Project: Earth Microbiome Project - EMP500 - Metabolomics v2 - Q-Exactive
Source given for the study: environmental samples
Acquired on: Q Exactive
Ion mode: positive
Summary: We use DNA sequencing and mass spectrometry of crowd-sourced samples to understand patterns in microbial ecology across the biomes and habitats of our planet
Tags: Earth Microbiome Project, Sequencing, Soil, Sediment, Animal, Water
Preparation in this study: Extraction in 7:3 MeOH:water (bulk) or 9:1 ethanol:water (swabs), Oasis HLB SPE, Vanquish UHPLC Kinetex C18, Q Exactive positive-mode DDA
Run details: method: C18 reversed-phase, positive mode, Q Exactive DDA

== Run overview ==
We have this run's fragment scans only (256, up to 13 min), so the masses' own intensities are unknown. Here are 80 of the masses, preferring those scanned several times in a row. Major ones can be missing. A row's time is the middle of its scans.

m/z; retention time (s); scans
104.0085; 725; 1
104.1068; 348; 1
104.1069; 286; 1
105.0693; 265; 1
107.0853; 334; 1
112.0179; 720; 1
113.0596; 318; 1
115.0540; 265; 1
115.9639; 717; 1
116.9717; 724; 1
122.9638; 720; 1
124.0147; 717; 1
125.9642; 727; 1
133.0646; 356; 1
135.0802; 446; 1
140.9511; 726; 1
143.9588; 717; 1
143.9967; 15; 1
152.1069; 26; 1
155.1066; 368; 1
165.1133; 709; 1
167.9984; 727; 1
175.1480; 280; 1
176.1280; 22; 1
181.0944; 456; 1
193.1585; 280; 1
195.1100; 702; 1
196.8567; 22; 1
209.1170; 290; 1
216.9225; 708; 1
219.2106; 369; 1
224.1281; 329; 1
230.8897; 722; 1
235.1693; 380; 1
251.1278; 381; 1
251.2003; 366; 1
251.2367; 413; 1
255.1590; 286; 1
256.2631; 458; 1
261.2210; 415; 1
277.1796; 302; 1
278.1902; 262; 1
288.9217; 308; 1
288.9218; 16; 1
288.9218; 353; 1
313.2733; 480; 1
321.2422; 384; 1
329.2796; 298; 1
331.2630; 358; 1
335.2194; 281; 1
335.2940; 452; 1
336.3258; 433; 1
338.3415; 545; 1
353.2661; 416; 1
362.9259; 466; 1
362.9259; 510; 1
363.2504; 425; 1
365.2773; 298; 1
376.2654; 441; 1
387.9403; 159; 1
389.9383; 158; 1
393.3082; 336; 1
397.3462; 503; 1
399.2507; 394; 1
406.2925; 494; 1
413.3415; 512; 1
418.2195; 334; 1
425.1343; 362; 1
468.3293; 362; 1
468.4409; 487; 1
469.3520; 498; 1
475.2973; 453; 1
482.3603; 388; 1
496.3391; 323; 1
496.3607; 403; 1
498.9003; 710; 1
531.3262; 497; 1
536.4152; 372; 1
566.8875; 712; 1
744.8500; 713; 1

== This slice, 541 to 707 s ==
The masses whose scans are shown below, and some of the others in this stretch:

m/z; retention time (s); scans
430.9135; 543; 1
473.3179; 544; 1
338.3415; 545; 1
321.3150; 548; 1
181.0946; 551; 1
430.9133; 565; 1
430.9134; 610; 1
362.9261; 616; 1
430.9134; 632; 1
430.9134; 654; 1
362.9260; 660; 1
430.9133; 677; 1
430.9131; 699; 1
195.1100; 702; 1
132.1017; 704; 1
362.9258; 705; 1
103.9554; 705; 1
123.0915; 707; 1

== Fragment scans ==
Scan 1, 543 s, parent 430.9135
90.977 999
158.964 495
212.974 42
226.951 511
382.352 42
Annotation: Reads as salt cluster ion. (p = 0.84)

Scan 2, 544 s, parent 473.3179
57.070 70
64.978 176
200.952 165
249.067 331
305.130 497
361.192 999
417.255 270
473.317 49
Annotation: C29H46O3P+; most likely C29H45O3P as [M+H]+. No structure assigned. (p = 0.90). Class: Benzene and substituted derivatives.
Structure candidates for C29H45O3P [M+H]+, most likely first: CC(C)(C)c1ccc(OP(C)(=O)Oc2ccc(C(C)(C)C)cc2C(C)(C)C)c(C(C)(C)C)c1: 25%; bis(2,4-ditert-butylphenyl) methyl phosphite, COP(Oc1ccc(C(C)(C)C)cc1C(C)(C)C)Oc1ccc(C(C)(C)C)cc1C(C)(C)C: 14%; Cc1cc(C(C)(C)C)c(OP(O)Oc2ccc(C(C)(C)C)cc2C(C)(C)C)c(C(C)(C)C)c1: 11%; other: 50%
Assigned peaks: 473.317 C29H46O3P+ precursor; 417.255 C25H38O3P+; 361.192 C21H30O3P+; 305.130 C17H22O3P+; 249.067 C13H14O3P+; 57.070 C4H9+

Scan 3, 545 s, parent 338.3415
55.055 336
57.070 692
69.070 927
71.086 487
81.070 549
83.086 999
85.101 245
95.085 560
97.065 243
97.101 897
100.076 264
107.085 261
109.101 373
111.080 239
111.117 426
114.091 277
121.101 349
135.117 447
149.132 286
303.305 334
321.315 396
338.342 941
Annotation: C22H44NO+; most likely C22H43NO as [M+H]+. No structure assigned. (p = 0.95). Class: Fatty Acyls.
Assigned peaks: 338.342 C22H44NO+ precursor; 321.315 C22H41O+; 303.305 C22H39+; 149.132 C11H17+; 135.117 C10H15+; 121.101 C9H13+; 114.091 C6H12NO+; 111.117 C8H15+; 111.080 C7H11O+; 109.101 C8H13+; 107.085 C8H11+; 100.076 C5H10NO+; 97.101 C7H13+; 97.065 C6H9O+; 95.085 C7H11+; 85.101 C6H13+; 83.086 C6H11+; 81.070 C6H9+; 71.086 C5H11+; 69.070 C5H9+; 57.070 C4H9+; 55.055 C4H7+

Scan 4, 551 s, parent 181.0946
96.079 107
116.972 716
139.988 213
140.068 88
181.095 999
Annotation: Ion formula probably C7H14N2NaO2+.

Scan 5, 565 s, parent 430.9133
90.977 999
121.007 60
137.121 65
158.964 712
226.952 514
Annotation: Reads as salt cluster ion. (p = 0.84)

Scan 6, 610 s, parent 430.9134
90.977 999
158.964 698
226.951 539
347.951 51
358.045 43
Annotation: Reads as salt cluster ion. (p = 0.84)

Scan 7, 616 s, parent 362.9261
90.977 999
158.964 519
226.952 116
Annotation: Reads as salt cluster ion. (p = 0.94)

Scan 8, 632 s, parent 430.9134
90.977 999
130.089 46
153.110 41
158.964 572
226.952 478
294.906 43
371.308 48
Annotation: Reads as salt cluster ion. (p = 0.84)

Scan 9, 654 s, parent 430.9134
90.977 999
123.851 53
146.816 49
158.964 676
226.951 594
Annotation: Reads as salt cluster ion. (p = 0.84)

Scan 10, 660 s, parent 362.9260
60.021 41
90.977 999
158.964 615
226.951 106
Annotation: Reads as salt cluster ion. (p = 0.94)

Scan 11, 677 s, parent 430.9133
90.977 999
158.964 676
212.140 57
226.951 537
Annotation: Reads as salt cluster ion. (p = 0.84)

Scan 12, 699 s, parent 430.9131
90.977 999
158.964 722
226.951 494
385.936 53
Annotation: Reads as salt cluster ion. (p = 0.84)

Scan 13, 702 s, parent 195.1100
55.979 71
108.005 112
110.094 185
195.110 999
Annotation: Ion formula probably C8H16N2NaO2+. (p = 0.70).
Assigned peaks: 195.110 C8H16N2NaO2+ precursor; 110.094 C5H13NNa+; 108.005 C3H3NNaO2+

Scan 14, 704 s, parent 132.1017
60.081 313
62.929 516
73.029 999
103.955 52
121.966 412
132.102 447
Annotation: C6H14NO2+; most likely C6H14NO2 as [M]+. No structure assigned. (p = 0.80). Class: Organonitrogen compounds.
Structure candidates, most likely first: 2-formyloxyethyl(trimethyl)azanium, C[N+](C)(C)CCOC=O as [M]+: 44%; Beta-alanine betaine, C[N+](C)(C)CCC(=O)[O-] as [M+H]+: 11%; other: 45%
Assigned peaks: 132.102 C6H14NO2+ precursor; 73.029 C3H5O2+; 60.081 C3H10N+

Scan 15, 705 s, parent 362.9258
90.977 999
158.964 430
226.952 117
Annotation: Reads as salt cluster ion. (p = 0.94)

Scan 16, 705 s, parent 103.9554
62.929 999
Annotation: Reads as inorganic or metal-containing ion. This scan alone may not settle the call. (p = 0.78)

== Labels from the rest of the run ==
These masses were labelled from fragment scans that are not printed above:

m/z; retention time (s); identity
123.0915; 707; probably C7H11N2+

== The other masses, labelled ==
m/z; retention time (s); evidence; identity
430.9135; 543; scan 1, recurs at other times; probably a salt cluster ion (perhaps background, or a peak's tail)
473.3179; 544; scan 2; probably C29H45O3P [M+H]+
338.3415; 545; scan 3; probably C22H43NO [M+H]+
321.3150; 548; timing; probably [M+H-NH3]+ of the molecule that gives 338.3415 (C22H43NO)
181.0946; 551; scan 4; tentatively C7H14N2NaO2+
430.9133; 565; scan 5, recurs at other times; probably a salt cluster ion (perhaps background, or a peak's tail)
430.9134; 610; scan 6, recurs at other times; probably a salt cluster ion (perhaps background, or a peak's tail)
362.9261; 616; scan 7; probably a salt cluster ion
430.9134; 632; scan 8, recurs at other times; probably a salt cluster ion (perhaps background, or a peak's tail)
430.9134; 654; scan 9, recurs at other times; probably a salt cluster ion (perhaps background, or a peak's tail)
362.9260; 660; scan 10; probably a salt cluster ion
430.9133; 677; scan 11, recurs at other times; probably a salt cluster ion (perhaps background, or a peak's tail)
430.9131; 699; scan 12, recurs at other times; probably a salt cluster ion (perhaps background, or a peak's tail)
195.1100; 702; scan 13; tentatively C8H16N2NaO2+
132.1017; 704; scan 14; probably C6H14NO2 [M]+
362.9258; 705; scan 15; probably a salt cluster ion
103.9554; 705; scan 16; probably an inorganic or metal-containing ion

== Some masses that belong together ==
- At 545 s, 2 masses probably come from one molecule, C22H43NO: 338.3415 [M+H]+ and 321.3150 [M+H-NH3]+.